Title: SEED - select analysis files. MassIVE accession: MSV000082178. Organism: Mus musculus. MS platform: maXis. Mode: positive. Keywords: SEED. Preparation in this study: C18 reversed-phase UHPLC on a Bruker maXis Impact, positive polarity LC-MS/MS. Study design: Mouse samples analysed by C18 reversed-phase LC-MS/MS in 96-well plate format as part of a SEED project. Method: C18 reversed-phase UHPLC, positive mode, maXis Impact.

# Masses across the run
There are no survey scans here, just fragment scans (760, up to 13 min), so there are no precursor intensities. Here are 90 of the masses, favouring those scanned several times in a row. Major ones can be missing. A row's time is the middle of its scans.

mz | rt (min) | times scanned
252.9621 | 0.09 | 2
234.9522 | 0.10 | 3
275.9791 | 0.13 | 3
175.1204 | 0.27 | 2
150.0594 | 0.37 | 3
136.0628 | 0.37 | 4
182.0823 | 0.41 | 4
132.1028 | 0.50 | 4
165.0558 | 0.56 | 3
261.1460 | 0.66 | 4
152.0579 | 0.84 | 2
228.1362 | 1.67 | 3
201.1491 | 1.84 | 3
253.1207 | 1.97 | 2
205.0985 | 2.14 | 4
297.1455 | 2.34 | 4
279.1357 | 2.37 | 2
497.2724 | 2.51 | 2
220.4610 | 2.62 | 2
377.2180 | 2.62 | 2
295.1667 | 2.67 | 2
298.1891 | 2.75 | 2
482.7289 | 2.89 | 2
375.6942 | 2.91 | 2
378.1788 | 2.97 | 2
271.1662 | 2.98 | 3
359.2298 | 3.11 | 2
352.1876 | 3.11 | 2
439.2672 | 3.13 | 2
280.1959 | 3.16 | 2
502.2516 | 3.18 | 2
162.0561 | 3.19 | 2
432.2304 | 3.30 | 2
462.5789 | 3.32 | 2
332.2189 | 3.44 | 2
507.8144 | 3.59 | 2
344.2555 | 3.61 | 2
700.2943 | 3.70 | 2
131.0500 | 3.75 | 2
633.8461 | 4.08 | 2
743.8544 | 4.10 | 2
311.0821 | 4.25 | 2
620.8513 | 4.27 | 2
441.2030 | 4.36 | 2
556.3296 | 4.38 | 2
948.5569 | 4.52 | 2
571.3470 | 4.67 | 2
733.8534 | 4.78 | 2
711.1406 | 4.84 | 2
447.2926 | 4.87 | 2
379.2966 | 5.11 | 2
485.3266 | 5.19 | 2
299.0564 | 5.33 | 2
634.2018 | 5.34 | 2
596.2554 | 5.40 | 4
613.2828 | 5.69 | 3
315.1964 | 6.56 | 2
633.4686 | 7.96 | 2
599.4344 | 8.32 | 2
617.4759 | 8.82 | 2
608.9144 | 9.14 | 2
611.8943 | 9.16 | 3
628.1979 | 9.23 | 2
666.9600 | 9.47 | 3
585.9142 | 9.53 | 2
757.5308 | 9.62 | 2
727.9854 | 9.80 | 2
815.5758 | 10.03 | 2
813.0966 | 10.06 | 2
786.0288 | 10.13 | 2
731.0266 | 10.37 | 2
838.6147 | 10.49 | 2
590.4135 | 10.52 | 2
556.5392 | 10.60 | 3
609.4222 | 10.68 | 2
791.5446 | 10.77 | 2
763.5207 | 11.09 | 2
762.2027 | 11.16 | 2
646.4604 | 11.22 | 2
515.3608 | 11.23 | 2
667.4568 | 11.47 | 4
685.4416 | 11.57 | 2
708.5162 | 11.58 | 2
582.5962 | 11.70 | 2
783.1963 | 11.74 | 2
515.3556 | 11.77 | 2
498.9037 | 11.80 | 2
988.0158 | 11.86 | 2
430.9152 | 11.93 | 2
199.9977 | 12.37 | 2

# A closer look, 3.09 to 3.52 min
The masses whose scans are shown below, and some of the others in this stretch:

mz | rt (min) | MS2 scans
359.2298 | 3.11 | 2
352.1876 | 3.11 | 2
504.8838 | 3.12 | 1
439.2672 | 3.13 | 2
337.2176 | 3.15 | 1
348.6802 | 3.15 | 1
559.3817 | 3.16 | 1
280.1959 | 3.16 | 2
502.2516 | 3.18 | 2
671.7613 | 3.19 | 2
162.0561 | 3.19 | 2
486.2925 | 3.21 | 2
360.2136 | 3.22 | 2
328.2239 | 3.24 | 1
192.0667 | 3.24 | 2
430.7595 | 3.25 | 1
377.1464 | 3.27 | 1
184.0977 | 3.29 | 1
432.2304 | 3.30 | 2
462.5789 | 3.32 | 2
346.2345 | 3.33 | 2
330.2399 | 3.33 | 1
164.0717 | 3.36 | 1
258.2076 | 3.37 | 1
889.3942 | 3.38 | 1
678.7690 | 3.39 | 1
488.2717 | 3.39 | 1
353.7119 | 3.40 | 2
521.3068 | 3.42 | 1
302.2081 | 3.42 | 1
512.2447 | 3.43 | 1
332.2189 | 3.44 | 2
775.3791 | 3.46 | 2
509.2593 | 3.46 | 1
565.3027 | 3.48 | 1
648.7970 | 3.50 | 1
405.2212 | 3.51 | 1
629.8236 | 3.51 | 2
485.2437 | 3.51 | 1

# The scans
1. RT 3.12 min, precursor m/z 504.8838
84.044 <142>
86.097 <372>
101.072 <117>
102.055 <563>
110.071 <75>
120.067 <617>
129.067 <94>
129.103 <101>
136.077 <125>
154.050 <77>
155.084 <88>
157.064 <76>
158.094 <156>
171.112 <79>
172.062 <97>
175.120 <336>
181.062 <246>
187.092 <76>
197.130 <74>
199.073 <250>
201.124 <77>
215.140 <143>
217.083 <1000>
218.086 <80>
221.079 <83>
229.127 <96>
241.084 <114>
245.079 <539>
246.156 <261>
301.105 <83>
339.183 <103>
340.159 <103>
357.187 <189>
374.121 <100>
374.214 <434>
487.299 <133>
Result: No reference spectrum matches. No formula scored well. Low-mass fragments fit 136.077 C8H10NO+, 120.067 C4H10NO3+, 110.071 C5H8N3+, 102.055 C4H8NO2+, 101.072 C4H9N2O+, 86.097 C5H12N+.

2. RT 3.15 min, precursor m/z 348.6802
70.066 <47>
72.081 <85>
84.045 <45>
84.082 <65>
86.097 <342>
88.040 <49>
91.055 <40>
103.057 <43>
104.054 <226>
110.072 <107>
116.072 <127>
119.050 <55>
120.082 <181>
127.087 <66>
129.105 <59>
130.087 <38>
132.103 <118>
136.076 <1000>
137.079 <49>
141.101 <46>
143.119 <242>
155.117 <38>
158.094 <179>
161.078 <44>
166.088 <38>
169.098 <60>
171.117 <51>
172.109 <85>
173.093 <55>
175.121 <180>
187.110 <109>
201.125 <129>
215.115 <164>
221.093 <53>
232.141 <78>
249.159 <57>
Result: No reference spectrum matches. No formula scored well. Low-mass fragments fit 132.103 C6H14NO2+, 120.082 C8H10N+, 116.072 C5H10NO2+, 86.097 C5H12N+, 84.082 C5H10N+, 72.081 C4H10N+.

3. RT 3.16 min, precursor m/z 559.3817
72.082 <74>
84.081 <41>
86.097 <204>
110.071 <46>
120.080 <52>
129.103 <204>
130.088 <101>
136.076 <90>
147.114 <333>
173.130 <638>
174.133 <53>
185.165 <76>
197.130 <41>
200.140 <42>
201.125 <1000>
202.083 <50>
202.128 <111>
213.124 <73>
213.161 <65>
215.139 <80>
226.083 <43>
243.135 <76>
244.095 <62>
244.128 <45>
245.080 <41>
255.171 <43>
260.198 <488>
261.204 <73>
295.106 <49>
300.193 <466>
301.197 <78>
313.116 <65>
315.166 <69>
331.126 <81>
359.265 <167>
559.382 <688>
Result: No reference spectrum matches. No formula scored well. Low-mass fragments fit 147.114 C6H15N2O2+, 130.088 C6H12NO2+, 86.097 C5H12N+, 72.082 C4H10N+.

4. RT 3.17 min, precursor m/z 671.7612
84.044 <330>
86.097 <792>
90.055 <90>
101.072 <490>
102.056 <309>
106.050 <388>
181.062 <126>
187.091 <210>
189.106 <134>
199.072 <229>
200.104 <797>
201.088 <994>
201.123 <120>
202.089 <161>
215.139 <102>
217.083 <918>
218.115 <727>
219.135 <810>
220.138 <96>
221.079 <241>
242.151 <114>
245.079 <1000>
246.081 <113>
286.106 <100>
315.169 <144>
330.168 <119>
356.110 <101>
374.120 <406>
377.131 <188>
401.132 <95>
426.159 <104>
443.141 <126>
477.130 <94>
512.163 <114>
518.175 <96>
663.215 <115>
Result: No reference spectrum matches. No formula scored well. Low-mass fragments fit 106.050 C3H8NO3+, 102.056 C4H8NO2+, 101.072 C4H9N2O+, 90.055 C3H8NO2+, 86.097 C5H12N+, 84.044 C4H6NO+.

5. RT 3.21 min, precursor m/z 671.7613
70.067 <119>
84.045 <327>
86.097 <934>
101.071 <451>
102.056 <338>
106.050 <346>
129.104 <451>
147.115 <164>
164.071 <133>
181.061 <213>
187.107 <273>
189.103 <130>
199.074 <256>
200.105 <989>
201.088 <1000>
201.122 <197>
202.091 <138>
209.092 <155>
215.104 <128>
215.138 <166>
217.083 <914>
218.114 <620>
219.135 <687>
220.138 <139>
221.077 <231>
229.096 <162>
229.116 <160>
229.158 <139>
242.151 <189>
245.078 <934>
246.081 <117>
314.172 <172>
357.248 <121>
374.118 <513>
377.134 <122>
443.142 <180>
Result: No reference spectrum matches. No formula scored well. Low-mass fragments fit 129.104 C6H13N2O+, 106.050 C3H8NO3+, 102.056 C4H8NO2+, 101.071 C4H9N2O+, 86.097 C5H12N+, 84.045 C4H6NO+.

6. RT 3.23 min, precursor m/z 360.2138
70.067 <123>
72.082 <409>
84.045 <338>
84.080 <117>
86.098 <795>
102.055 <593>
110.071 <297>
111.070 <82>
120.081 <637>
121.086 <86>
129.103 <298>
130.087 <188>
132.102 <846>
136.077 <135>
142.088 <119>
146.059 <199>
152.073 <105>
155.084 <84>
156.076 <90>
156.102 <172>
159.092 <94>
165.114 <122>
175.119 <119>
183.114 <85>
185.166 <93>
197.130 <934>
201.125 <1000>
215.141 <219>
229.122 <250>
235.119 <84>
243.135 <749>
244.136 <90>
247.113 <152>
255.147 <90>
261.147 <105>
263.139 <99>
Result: Ion C16H30N3O6+, likely [M+H]+ of C16H29N3O6; structure open. (p = 0.97).
Peaks: 72.082 C4H10N+ | 84.045 C4H6NO+ | 86.098 C5H12N+ | 102.055 C4H8NO2+ | 120.081 C8H10N+ | 129.103 C6H13N2O+ | 130.087 C6H12NO2+ | 132.102 C6H14NO2+ | 136.077 C8H10NO+ | 142.088 C7H12NO2+ | 156.102 C8H14NO2+ | 159.092 C10H11N2+ | 165.114 C7H17O4+ | 183.114 C9H15N2O2+ | 185.166 C10H21N2O+ | 197.130 C10H17N2O2+ | 201.125 C9H17N2O3+ | 215.141 C10H19N2O3+ | 235.119 C10H19O6+ | 243.135 C11H19N2O4+ | 261.147 C11H21N2O5+ | 263.139 C14H19N2O3+
Chance of each structure for C16H29N3O6 [M+H]+: Val-Glu-Leu, CC(C)CC(NC(=O)C(CCC(=O)O)NC(=O)C(N)C(C)C)C(=O)O: 0.11 | Glu-Leu-Val, CC(C)CC(NC(=O)C(N)CCC(=O)O)C(=O)NC(C(=O)O)C(C)C: 0.06 | Val-Glu-Ile, CCC(C)C(NC(=O)C(CCC(=O)O)NC(=O)C(N)C(C)C)C(=O)O: 0.06 | Glu-Val-Leu, CC(C)CC(NC(=O)C(NC(=O)C(N)CCC(=O)O)C(C)C)C(=O)O: 0.04 | Glu-Ile-Val, CCC(C)C(NC(=O)C(N)CCC(=O)O)C(=O)NC(C(=O)O)C(C)C: 0.03 | other: 0.70

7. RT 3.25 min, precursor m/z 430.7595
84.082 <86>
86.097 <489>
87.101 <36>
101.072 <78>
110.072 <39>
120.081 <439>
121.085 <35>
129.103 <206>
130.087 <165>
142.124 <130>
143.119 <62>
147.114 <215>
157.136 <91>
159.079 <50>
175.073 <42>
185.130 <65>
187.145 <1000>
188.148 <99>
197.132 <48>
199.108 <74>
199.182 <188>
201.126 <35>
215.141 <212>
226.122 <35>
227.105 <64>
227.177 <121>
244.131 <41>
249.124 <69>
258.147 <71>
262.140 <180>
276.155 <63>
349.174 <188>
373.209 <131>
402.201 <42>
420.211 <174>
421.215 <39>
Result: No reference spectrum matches. No formula scored well. Low-mass fragments fit 143.119 C7H15N2O+, 142.124 C8H16NO+, 120.081 C8H10N+, 101.072 C4H9N2O+, 86.097 C5H12N+, 84.082 C5H10N+.

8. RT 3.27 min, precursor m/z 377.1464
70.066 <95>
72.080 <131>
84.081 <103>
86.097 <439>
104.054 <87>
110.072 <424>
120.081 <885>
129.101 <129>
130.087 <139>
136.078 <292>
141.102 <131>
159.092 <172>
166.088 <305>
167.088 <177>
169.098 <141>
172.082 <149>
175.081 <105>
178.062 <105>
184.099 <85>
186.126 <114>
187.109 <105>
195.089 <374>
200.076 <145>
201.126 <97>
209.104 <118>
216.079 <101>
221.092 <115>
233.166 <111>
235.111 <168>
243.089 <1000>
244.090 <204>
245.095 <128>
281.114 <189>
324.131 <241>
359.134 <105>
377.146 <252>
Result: [M+H]+ of C17H20N4O6; best candidate, uncertain: Riboflavin, Cc1cc2nc3c(=O)[nH]c(=O)nc-3n(CC(O)C(O)C(O)CO)c2cc1C. (p = 0.56). Class: Pteridines and derivatives.
Peaks: 70.066 C4H8N+ | 84.081 C5H10N+ | 86.097 C5H12N+ | 110.072 C5H8N3+ | 120.081 C8H10N+ | 130.087 C6H12NO2+ | 159.092 C10H11N2+ | 166.088 C9H12NO2+ | 169.098 C8H13N2O2+ | 178.062 C8H8N3O2+ | 186.126 C8H16N3O2+ | 187.109 C8H15N2O3+ | 195.089 C8H11N4O2+ | 233.166 C14H21N2O+ | 235.111 C15H13N3+• | 281.114 C13H17N2O5+ | 377.146 C17H21N4O6+ (precursor)
Chance of each structure for C17H20N4O6 [M+H]+: Riboflavin, Cc1cc2nc3c(=O)[nH]c(=O)nc-3n(CC(O)C(O)C(O)CO)c2cc1C: 0.56 | Cc1cc2nc3[nH]c(=O)n(CC(O)C(O)C(O)CO)c(=O)c3nc2cc1C: 0.09 | Cc1cc2nc(-c3nnco3)c(=O)n(CC(O)C(O)C(O)CO)c2cc1C: 0.07 | Cc1cccc2c1nc1c(=O)n(C)c(=O)nc-1n2CC(O)C(O)C(O)CO: 0.05 | other: 0.23

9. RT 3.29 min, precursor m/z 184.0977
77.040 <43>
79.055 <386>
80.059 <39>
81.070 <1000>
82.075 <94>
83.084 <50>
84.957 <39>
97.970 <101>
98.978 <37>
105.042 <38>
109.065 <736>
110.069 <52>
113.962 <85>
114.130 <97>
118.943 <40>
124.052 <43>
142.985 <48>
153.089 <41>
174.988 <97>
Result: Best ion formula, uncertain: C9H14NO3+. Possibly formed in the source. (p = 0.56).
Peaks: 77.040 C6H5+ | 79.055 C6H7+ | 81.070 C6H9+ | 109.065 C7H9O+

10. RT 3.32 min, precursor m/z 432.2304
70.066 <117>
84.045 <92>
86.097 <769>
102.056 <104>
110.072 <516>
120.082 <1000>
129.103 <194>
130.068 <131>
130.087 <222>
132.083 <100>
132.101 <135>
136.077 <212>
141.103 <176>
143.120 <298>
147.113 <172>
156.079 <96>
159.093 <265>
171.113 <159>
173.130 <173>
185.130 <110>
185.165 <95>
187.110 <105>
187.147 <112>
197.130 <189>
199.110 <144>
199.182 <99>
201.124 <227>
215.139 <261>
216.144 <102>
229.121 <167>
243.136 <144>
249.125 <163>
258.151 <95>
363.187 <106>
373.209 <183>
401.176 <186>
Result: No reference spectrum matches. No formula scored well. Low-mass fragments fit 159.093 C10H11N2+, 147.113 C6H15N2O2+, 143.120 C7H15N2O+, 141.103 C7H13N2O+, 136.077 C8H10NO+, 130.087 C6H12NO2+, 129.103 C6H13N2O+, 120.082 C8H10N+, 102.056 C4H8NO2+, 86.097 C5H12N+, 84.045 C4H6NO+, 70.066 C4H8N+.

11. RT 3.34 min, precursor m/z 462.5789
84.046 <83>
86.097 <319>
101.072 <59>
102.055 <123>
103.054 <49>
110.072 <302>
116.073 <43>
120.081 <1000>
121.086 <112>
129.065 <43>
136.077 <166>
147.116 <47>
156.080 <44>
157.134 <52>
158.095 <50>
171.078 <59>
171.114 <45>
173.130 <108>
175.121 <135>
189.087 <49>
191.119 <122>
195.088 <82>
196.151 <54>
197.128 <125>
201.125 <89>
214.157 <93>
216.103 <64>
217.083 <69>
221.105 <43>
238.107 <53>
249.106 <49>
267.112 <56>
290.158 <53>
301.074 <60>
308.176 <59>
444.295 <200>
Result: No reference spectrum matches. No formula scored well. Low-mass fragments fit 136.077 C8H10NO+, 120.081 C8H10N+, 102.055 C4H8NO2+, 101.072 C4H9N2O+, 86.097 C5H12N+, 84.046 C4H6NO+.

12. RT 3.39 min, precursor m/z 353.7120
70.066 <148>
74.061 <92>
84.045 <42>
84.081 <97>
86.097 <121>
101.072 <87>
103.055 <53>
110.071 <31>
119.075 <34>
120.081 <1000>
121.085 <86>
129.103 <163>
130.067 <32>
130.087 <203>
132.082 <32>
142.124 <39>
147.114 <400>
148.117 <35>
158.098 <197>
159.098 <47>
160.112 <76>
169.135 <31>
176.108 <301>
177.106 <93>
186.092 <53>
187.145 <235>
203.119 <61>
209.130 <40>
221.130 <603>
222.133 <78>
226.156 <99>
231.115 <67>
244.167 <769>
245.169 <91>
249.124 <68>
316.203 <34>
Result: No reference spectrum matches. No formula scored well. Low-mass fragments fit 120.081 C8H10N+, 103.055 C8H7+, 101.072 C4H9N2O+, 86.097 C5H12N+, 84.081 C5H10N+, 74.061 C3H8NO+, 70.066 C4H8N+.

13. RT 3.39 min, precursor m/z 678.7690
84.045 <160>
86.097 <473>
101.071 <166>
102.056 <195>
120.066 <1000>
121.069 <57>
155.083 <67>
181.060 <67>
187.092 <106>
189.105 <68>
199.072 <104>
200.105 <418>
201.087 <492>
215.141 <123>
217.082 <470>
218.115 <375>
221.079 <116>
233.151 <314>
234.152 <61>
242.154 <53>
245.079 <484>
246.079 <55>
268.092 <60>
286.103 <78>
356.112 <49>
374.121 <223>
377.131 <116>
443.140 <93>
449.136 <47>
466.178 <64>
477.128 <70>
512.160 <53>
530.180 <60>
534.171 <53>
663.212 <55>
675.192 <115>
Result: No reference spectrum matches. No formula scored well. Low-mass fragments fit 120.066 C4H10NO3+, 102.056 C4H8NO2+, 101.071 C4H9N2O+, 86.097 C5H12N+, 84.045 C4H6NO+.

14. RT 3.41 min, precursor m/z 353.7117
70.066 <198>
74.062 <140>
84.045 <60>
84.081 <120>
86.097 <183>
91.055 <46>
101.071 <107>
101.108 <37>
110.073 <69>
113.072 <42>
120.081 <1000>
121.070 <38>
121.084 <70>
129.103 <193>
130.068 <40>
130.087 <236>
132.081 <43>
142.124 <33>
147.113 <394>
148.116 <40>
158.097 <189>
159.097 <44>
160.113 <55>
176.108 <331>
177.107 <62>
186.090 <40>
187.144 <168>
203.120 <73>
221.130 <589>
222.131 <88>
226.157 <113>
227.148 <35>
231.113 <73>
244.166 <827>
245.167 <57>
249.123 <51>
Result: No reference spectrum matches. No formula scored well. Low-mass fragments fit 147.113 C6H15N2O2+, 120.081 C8H10N+, 101.071 C4H9N2O+, 86.097 C5H12N+, 84.081 C5H10N+, 84.045 C4H6NO+, 70.066 C4H8N+.

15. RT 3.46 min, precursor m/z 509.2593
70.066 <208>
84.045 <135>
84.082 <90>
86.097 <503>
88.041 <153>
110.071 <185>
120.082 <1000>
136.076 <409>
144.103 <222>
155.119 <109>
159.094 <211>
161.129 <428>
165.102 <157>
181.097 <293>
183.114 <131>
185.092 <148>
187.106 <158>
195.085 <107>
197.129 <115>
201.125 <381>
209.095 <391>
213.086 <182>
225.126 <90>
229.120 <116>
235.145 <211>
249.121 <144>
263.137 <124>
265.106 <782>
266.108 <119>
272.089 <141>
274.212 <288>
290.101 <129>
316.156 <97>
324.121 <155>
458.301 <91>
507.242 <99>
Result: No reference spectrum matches. No formula scored well. Low-mass fragments fit 120.082 C8H10N+, 110.071 C5H8N3+, 88.041 C3H6NO2+, 86.097 C5H12N+, 84.082 C5H10N+, 84.045 C4H6NO+, 70.066 C4H8N+.

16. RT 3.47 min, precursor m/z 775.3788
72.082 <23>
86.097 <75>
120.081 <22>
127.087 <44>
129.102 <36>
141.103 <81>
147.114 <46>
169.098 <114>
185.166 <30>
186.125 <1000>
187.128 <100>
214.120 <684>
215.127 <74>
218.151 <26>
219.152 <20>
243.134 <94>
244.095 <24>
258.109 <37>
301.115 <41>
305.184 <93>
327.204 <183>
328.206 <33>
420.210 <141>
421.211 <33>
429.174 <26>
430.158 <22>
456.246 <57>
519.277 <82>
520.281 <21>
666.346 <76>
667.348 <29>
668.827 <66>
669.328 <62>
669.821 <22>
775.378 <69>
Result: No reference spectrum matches. No formula scored well. Low-mass fragments fit 141.103 C7H13N2O+, 86.097 C5H12N+.

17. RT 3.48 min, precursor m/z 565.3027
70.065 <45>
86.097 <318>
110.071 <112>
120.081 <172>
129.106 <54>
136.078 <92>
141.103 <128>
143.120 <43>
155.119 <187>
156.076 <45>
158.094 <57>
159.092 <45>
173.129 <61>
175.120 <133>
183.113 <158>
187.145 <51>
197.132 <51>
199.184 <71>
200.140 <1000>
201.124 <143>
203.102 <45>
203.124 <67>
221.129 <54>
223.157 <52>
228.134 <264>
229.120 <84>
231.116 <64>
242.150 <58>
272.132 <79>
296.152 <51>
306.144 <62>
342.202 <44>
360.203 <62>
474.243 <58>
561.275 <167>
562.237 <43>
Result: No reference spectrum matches. No formula scored well. Low-mass fragments fit 155.119 C8H15N2O+, 120.081 C8H10N+, 86.097 C5H12N+.

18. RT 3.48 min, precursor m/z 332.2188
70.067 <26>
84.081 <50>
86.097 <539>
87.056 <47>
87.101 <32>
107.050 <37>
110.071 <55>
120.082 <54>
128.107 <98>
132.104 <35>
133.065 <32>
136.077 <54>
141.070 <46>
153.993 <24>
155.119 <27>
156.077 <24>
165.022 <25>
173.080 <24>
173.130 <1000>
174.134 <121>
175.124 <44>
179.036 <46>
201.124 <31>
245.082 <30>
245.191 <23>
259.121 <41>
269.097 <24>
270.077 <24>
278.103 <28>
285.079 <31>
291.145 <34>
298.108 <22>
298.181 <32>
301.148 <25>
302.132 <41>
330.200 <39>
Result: Ion C15H30N3O5+, likely [M+H]+ of C15H29N3O5; structure open. (p = 0.92). Class: Carboxylic acids and derivatives.
Peaks: 84.081 C5H10N+ | 86.097 C5H12N+ | 87.056 C3H7N2O+ | 110.071 C5H8N3+ | 120.082 C8H10N+ | 128.107 C7H14NO+ | 136.077 C8H10NO+ | 141.070 C11H9+ | 173.130 C8H17N2O2+ | 175.124 C11H15N2+ | 179.036 C9H7O4+
Chance of each structure for C15H29N3O5 [M+H]+: Ser-Ile-Ile, CCC(C)C(NC(=O)C(NC(=O)C(N)CO)C(C)CC)C(=O)O: 0.16 | Ser-Ile-Leu, CCC(C)C(NC(=O)C(N)CO)C(=O)NC(CC(C)C)C(=O)O: 0.10 | Ser-Leu-Leu, CC(C)CC(NC(=O)C(CC(C)C)NC(=O)C(N)CO)C(=O)O: 0.04 | Ser-Leu-Ile, CCC(C)C(NC(=O)C(CC(C)C)NC(=O)C(N)CO)C(=O)O: 0.04 | other: 0.66

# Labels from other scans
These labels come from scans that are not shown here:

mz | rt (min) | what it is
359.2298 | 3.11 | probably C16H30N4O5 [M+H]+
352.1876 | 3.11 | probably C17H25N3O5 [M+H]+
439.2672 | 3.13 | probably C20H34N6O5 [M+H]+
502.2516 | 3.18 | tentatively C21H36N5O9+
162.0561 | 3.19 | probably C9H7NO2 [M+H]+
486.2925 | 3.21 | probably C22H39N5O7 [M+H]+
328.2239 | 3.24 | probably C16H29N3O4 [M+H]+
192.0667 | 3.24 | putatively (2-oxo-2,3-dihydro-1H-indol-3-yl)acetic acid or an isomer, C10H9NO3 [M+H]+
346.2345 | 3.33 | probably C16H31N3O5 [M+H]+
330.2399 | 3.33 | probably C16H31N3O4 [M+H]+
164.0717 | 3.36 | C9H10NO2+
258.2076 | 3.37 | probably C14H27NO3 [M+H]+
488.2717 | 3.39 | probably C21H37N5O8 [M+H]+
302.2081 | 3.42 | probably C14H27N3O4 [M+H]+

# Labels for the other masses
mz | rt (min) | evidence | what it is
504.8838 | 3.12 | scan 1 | unassigned
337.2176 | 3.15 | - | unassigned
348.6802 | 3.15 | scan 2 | unassigned
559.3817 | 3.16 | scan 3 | unassigned
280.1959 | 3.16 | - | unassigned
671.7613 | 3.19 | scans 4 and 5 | unassigned
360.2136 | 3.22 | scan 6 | probably C16H29N3O6 [M+H]+
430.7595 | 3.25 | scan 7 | unassigned
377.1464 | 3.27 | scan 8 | tentatively Riboflavin, C17H20N4O6 [M+H]+
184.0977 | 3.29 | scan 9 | tentatively C9H14NO3+
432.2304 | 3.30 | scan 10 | unassigned
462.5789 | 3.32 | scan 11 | unassigned
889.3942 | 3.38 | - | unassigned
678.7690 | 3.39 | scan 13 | unassigned
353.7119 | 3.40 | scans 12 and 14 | unassigned
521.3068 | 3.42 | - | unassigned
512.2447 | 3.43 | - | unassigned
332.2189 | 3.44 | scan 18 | probably C15H29N3O5 [M+H]+
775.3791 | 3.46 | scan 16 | unassigned
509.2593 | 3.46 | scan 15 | unassigned
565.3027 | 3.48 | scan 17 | unassigned
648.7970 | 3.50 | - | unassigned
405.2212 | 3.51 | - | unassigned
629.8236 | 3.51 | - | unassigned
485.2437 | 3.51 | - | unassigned